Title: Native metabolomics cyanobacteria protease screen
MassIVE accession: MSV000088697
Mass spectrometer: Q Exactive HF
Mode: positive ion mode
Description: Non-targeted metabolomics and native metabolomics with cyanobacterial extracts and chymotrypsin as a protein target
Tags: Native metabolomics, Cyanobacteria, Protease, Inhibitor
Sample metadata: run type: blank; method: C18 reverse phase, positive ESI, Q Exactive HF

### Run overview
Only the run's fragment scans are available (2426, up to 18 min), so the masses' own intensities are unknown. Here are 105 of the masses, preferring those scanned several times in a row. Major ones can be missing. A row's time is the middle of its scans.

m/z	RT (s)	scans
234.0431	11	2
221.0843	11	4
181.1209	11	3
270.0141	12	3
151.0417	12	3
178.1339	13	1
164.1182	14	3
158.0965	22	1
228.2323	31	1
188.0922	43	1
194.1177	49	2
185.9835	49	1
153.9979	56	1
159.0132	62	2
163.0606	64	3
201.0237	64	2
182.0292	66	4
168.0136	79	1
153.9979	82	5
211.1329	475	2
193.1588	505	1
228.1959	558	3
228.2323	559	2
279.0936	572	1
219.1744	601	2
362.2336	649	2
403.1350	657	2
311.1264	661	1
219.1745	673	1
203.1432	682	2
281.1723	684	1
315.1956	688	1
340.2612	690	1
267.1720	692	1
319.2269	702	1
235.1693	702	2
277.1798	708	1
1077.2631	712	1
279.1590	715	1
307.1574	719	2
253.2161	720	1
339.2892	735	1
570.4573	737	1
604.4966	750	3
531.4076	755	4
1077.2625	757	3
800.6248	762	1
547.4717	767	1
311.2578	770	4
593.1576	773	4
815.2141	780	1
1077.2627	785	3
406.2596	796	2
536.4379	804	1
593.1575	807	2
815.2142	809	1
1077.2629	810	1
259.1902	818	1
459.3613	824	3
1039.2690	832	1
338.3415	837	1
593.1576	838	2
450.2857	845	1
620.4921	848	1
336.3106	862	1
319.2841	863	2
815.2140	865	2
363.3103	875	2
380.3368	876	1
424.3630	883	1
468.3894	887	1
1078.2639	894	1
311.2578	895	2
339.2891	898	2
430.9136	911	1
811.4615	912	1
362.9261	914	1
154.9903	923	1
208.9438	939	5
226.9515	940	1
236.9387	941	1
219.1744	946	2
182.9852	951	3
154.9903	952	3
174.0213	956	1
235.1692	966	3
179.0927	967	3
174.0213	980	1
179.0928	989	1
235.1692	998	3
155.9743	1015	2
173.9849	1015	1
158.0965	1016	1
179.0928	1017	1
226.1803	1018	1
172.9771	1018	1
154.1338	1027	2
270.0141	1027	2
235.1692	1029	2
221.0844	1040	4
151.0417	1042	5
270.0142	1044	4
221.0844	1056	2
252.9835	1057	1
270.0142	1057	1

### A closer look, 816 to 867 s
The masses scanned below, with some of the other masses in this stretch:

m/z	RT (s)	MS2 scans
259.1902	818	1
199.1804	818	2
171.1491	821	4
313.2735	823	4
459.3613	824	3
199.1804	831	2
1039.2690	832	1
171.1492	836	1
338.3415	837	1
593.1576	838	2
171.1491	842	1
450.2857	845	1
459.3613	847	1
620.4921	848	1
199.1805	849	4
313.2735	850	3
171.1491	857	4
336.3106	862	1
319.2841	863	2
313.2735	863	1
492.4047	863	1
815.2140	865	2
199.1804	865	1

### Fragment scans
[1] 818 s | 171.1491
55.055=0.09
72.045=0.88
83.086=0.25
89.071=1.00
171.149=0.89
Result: Ion C9H19N2O+, likely [M+H]+ of C9H18N2O; structure open.
Annotated peaks:
- m/z 171.149 precursor
- m/z 89.071 C3H9N2O+ (loss of C6H10)
- m/z 83.086 C6H11+ (loss of C3H8N2O)
- m/z 72.045 C3H6NO+ (loss of C6H13N)
- m/z 55.055 C4H7+
Ranked candidates for C9H18N2O [M+H]+:
- 3-Cyclohexyl-1,1-dimethylurea, CN(C)C(=O)NC1CCCCC1, p=28%
- other, p=72%

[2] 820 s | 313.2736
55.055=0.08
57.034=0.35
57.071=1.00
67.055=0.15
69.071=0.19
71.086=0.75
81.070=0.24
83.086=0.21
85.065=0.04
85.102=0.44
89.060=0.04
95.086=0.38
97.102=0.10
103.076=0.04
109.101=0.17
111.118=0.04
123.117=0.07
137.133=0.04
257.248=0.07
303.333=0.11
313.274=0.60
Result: The ion is C19H37O3+. Class: Glycerolipids.
Annotated peaks:
- m/z 313.274 precursor
- m/z 257.248 C16H33O2+ (loss of C3H4O)
- m/z 137.133 C10H17+
- m/z 123.117 C9H15+
- m/z 109.101 C8H13+
- m/z 103.076 C5H11O2+
- m/z 97.102 C7H13+
- m/z 95.086 C7H11+
- m/z 85.102 C6H13+
- m/z 83.086 C6H11+
- m/z 81.070 C6H9+
- m/z 71.086 C5H11+
- m/z 69.071 C5H9+
- m/z 67.055 C5H7+
- m/z 57.071 C4H9+
- m/z 57.034 C3H5O+
- m/z 55.055 C4H7+

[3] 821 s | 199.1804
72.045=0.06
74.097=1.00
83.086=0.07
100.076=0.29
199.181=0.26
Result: Ion C11H23N2O+, likely [M+H]+ of C11H22N2O; structure open.
Annotated peaks:
- m/z 199.181 precursor
- m/z 100.076 C5H10NO+ (loss of C6H13N)
- m/z 83.086 C6H11+
- m/z 74.097 C4H12N+
- m/z 72.045 C3H6NO+
Ranked candidates for C11H22N2O [M+H]+:
- 3-cyclohexyl-1,1-diethylurea, CCN(CC)C(=O)NC1CCCCC1, p=20%
- other, p=80%

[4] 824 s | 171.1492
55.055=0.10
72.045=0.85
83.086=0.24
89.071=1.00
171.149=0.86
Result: Ion C9H19N2O+, likely [M+H]+ of C9H18N2O; structure open.
Annotated peaks:
- m/z 171.149 precursor
- m/z 89.071 C3H9N2O+ (loss of C6H10)
- m/z 83.086 C6H11+ (loss of C3H8N2O)
- m/z 72.045 C3H6NO+ (loss of C6H13N)
- m/z 55.055 C4H7+
Ranked candidates for C9H18N2O [M+H]+:
- 3-Cyclohexyl-1,1-dimethylurea, CN(C)C(=O)NC1CCCCC1, p=28%
- other, p=72%

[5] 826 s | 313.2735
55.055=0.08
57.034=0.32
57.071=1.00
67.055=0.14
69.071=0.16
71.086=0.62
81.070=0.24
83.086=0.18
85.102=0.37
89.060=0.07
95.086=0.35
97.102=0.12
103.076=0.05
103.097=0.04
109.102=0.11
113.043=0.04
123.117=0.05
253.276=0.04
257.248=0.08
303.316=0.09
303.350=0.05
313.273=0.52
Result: The ion is C19H37O3+. Class: Glycerolipids.
Annotated peaks:
- m/z 313.273 precursor
- m/z 257.248 C16H33O2+ (loss of C3H4O)
- m/z 123.117 C9H15+
- m/z 109.102 C8H13+
- m/z 103.076 C5H11O2+
- m/z 97.102 C7H13+
- m/z 95.086 C7H11+
- m/z 85.102 C6H13+
- m/z 83.086 C6H11+
- m/z 81.070 C6H9+
- m/z 71.086 C5H11+
- m/z 69.071 C5H9+
- m/z 67.055 C5H7+
- m/z 57.071 C4H9+
- m/z 57.034 C3H5O+
- m/z 55.055 C4H7+

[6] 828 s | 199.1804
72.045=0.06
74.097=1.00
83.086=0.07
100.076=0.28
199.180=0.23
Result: Ion C11H23N2O+, likely [M+H]+ of C11H22N2O; structure open. Class: Organic carbonic acids and derivatives.
Annotated peaks:
- m/z 199.180 precursor
- m/z 100.076 C5H10NO+ (loss of C6H13N)
- m/z 83.086 C6H11+
- m/z 74.097 C4H12N+
- m/z 72.045 C3H6NO+
Ranked candidates for C11H22N2O [M+H]+:
- 3-cyclohexyl-1,1-diethylurea, CCN(CC)C(=O)NC1CCCCC1, p=20%
- other, p=80%

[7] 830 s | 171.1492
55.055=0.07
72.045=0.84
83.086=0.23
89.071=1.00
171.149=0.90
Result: Ion C9H19N2O+, likely [M+H]+ of C9H18N2O; structure open.
Annotated peaks:
- m/z 171.149 precursor
- m/z 89.071 C3H9N2O+ (loss of C6H10)
- m/z 83.086 C6H11+ (loss of C3H8N2O)
- m/z 72.045 C3H6NO+ (loss of C6H13N)
- m/z 55.055 C4H7+
Ranked candidates for C9H18N2O [M+H]+:
- 3-Cyclohexyl-1,1-dimethylurea, CN(C)C(=O)NC1CCCCC1, p=28%
- other, p=72%

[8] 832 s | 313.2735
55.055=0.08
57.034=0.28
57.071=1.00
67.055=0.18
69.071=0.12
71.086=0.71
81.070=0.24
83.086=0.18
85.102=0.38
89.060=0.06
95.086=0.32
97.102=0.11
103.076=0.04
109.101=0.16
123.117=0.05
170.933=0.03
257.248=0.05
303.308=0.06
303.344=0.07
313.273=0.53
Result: The ion is C19H37O3+. Class: Glycerolipids.
Annotated peaks:
- m/z 313.273 precursor
- m/z 257.248 C16H33O2+ (loss of C3H4O)
- m/z 123.117 C9H15+
- m/z 109.101 C8H13+
- m/z 103.076 C5H11O2+
- m/z 97.102 C7H13+
- m/z 95.086 C7H11+
- m/z 85.102 C6H13+
- m/z 83.086 C6H11+
- m/z 81.070 C6H9+
- m/z 71.086 C5H11+
- m/z 69.071 C5H9+
- m/z 67.055 C5H7+
- m/z 57.071 C4H9+
- m/z 57.034 C3H5O+
- m/z 55.055 C4H7+

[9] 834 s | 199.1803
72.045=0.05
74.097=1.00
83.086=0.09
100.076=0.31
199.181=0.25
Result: Ion C11H23N2O+, likely [M+H]+ of C11H22N2O; structure open. Class: Organic carbonic acids and derivatives.
Annotated peaks:
- m/z 199.181 precursor
- m/z 100.076 C5H10NO+ (loss of C6H13N)
- m/z 83.086 C6H11+
- m/z 74.097 C4H12N+
- m/z 72.045 C3H6NO+
Ranked candidates for C11H22N2O [M+H]+:
- 3-cyclohexyl-1,1-diethylurea, CCN(CC)C(=O)NC1CCCCC1, p=20%
- other, p=80%

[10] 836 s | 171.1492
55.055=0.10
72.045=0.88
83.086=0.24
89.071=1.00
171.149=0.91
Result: Ion C9H19N2O+, likely [M+H]+ of C9H18N2O; structure open.
Annotated peaks:
- m/z 171.149 precursor
- m/z 89.071 C3H9N2O+ (loss of C6H10)
- m/z 83.086 C6H11+ (loss of C3H8N2O)
- m/z 72.045 C3H6NO+ (loss of C6H13N)
- m/z 55.055 C4H7+
Ranked candidates for C9H18N2O [M+H]+:
- 3-Cyclohexyl-1,1-dimethylurea, CN(C)C(=O)NC1CCCCC1, p=28%
- other, p=72%

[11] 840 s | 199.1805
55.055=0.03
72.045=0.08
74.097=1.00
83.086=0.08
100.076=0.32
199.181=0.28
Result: Ion C11H23N2O+, likely [M+H]+ of C11H22N2O; structure open. Class: Organic carbonic acids and derivatives.
Annotated peaks:
- m/z 199.181 precursor
- m/z 100.076 C5H10NO+ (loss of C6H13N)
- m/z 83.086 C6H11+
- m/z 74.097 C4H12N+
- m/z 72.045 C3H6NO+
Ranked candidates for C11H22N2O [M+H]+:
- 3-cyclohexyl-1,1-diethylurea, CCN(CC)C(=O)NC1CCCCC1, p=20%
- other, p=80%

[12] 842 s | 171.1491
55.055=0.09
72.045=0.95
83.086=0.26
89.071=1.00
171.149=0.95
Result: Ion C9H19N2O+, likely [M+H]+ of C9H18N2O; structure open.
Annotated peaks:
- m/z 171.149 precursor
- m/z 89.071 C3H9N2O+ (loss of C6H10)
- m/z 83.086 C6H11+ (loss of C3H8N2O)
- m/z 72.045 C3H6NO+ (loss of C6H13N)
- m/z 55.055 C4H7+
Ranked candidates for C9H18N2O [M+H]+:
- 3-Cyclohexyl-1,1-dimethylurea, CN(C)C(=O)NC1CCCCC1, p=28%
- other, p=72%

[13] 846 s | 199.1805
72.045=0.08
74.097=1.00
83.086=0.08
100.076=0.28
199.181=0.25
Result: Ion C11H23N2O+, likely [M+H]+ of C11H22N2O; structure open. Class: Organic carbonic acids and derivatives.
Annotated peaks:
- m/z 199.181 precursor
- m/z 100.076 C5H10NO+ (loss of C6H13N)
- m/z 83.086 C6H11+
- m/z 74.097 C4H12N+
- m/z 72.045 C3H6NO+
Ranked candidates for C11H22N2O [M+H]+:
- 3-cyclohexyl-1,1-diethylurea, CCN(CC)C(=O)NC1CCCCC1, p=20%
- other, p=80%

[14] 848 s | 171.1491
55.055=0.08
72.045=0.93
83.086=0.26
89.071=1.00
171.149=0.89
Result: Ion C9H19N2O+, likely [M+H]+ of C9H18N2O; structure open.
Annotated peaks:
- m/z 171.149 precursor
- m/z 89.071 C3H9N2O+ (loss of C6H10)
- m/z 83.086 C6H11+ (loss of C3H8N2O)
- m/z 72.045 C3H6NO+ (loss of C6H13N)
- m/z 55.055 C4H7+
Ranked candidates for C9H18N2O [M+H]+:
- 3-Cyclohexyl-1,1-dimethylurea, CN(C)C(=O)NC1CCCCC1, p=28%
- other, p=72%

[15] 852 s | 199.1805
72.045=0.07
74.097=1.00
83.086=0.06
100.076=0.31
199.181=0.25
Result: Ion C11H23N2O+, likely [M+H]+ of C11H22N2O; structure open. Class: Organic carbonic acids and derivatives.
Annotated peaks:
- m/z 199.181 precursor
- m/z 100.076 C5H10NO+ (loss of C6H13N)
- m/z 83.086 C6H11+
- m/z 74.097 C4H12N+
- m/z 72.045 C3H6NO+
Ranked candidates for C11H22N2O [M+H]+:
- 3-cyclohexyl-1,1-diethylurea, CCN(CC)C(=O)NC1CCCCC1, p=20%
- other, p=80%

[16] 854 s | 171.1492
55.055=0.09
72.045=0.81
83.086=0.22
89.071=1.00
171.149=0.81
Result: Ion C9H19N2O+, likely [M+H]+ of C9H18N2O; structure open.
Annotated peaks:
- m/z 171.149 precursor
- m/z 89.071 C3H9N2O+ (loss of C6H10)
- m/z 83.086 C6H11+ (loss of C3H8N2O)
- m/z 72.045 C3H6NO+ (loss of C6H13N)
- m/z 55.055 C4H7+
Ranked candidates for C9H18N2O [M+H]+:
- 3-Cyclohexyl-1,1-dimethylurea, CN(C)C(=O)NC1CCCCC1, p=28%
- other, p=72%

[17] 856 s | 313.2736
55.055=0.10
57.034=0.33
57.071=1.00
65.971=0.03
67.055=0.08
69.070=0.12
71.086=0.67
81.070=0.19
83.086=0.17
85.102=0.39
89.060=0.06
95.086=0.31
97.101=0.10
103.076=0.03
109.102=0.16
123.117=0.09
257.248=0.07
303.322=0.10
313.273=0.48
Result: The ion is C19H37O3+. Class: Glycerolipids.
Annotated peaks:
- m/z 313.273 precursor
- m/z 257.248 C16H33O2+ (loss of C3H4O)
- m/z 123.117 C9H15+
- m/z 109.102 C8H13+
- m/z 97.101 C7H13+
- m/z 95.086 C7H11+
- m/z 85.102 C6H13+
- m/z 83.086 C6H11+
- m/z 81.070 C6H9+
- m/z 71.086 C5H11+
- m/z 69.070 C5H9+
- m/z 67.055 C5H7+
- m/z 57.071 C4H9+
- m/z 57.034 C3H5O+
- m/z 55.055 C4H7+

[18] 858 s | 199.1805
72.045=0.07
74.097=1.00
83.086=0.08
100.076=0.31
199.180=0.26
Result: Ion C11H23N2O+, likely [M+H]+ of C11H22N2O; structure open. Class: Organic carbonic acids and derivatives.
Annotated peaks:
- m/z 199.180 precursor
- m/z 100.076 C5H10NO+ (loss of C6H13N)
- m/z 83.086 C6H11+
- m/z 74.097 C4H12N+
- m/z 72.045 C3H6NO+
Ranked candidates for C11H22N2O [M+H]+:
- 3-cyclohexyl-1,1-diethylurea, CCN(CC)C(=O)NC1CCCCC1, p=20%
- other, p=80%

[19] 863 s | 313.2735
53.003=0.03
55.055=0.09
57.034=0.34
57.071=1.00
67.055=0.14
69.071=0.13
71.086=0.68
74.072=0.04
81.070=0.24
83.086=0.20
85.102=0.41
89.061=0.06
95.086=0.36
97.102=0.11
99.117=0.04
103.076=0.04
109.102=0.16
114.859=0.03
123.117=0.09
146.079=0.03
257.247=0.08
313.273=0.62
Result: The ion is C19H37O3+. Class: Glycerolipids.
Annotated peaks:
- m/z 313.273 precursor
- m/z 123.117 C9H15+
- m/z 109.102 C8H13+
- m/z 103.076 C5H11O2+
- m/z 97.102 C7H13+
- m/z 95.086 C7H11+
- m/z 85.102 C6H13+
- m/z 83.086 C6H11+
- m/z 81.070 C6H9+
- m/z 71.086 C5H11+
- m/z 69.071 C5H9+
- m/z 67.055 C5H7+
- m/z 57.071 C4H9+
- m/z 57.034 C3H5O+
- m/z 55.055 C4H7+

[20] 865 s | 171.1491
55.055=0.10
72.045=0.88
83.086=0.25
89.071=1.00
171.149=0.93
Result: Ion C9H19N2O+, likely [M+H]+ of C9H18N2O; structure open.
Annotated peaks:
- m/z 171.149 precursor
- m/z 89.071 C3H9N2O+ (loss of C6H10)
- m/z 83.086 C6H11+ (loss of C3H8N2O)
- m/z 72.045 C3H6NO+ (loss of C6H13N)
- m/z 55.055 C4H7+
Ranked candidates for C9H18N2O [M+H]+:
- 3-Cyclohexyl-1,1-dimethylurea, CN(C)C(=O)NC1CCCCC1, p=28%
- other, p=72%

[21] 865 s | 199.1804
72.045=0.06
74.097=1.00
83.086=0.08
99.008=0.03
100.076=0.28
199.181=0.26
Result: Ion C11H23N2O+, likely [M+H]+ of C11H22N2O; structure open. Class: Organic carbonic acids and derivatives.
Annotated peaks:
- m/z 199.181 precursor
- m/z 100.076 C5H10NO+ (loss of C6H13N)
- m/z 83.086 C6H11+
- m/z 74.097 C4H12N+
- m/z 72.045 C3H6NO+
Ranked candidates for C11H22N2O [M+H]+:
- 3-cyclohexyl-1,1-diethylurea, CCN(CC)C(=O)NC1CCCCC1, p=20%
- other, p=80%

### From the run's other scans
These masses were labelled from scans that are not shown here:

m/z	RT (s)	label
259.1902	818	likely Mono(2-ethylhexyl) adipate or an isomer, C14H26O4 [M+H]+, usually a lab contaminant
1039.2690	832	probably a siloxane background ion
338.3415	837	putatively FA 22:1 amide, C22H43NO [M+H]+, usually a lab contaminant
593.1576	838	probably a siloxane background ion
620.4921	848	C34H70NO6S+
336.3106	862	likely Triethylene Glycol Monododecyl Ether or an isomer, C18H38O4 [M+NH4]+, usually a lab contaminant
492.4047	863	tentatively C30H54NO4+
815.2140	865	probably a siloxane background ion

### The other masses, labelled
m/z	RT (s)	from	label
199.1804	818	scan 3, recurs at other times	probably C11H22N2O [M+H]+ (perhaps background, or a peak's tail)
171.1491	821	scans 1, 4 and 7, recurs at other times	probably C9H18N2O [M+H]+ (perhaps background, or a peak's tail)
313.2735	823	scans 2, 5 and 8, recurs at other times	C19H37O3+ (perhaps background, or a peak's tail)
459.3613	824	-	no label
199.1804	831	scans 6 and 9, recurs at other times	probably C11H22N2O [M+H]+ (perhaps background, or a peak's tail)
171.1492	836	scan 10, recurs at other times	probably C9H18N2O [M+H]+ (perhaps background, or a peak's tail)
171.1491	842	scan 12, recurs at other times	probably C9H18N2O [M+H]+ (perhaps background, or a peak's tail)
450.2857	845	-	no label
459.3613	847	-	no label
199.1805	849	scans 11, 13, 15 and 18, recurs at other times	probably C11H22N2O [M+H]+ (perhaps background, or a peak's tail)
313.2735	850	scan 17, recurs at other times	C19H37O3+ (perhaps background, or a peak's tail)
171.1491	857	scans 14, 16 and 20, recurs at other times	probably C9H18N2O [M+H]+ (perhaps background, or a peak's tail)
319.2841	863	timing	probably [M+H]+ of the molecule that gives 336.3106 (likely Triethylene Glycol Monododecyl Ether or an isomer), usually a lab contaminant
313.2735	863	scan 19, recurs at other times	C19H37O3+ (perhaps background, or a peak's tail)
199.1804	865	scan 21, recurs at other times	probably C11H22N2O [M+H]+ (perhaps background, or a peak's tail)

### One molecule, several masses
- At 862 s, 2 masses probably come from one molecule, likely Triethylene Glycol Monododecyl Ether or an isomer (C18H38O4), usually a lab contaminant: 336.3106 [M+NH4]+ and 319.2841 [M+H]+.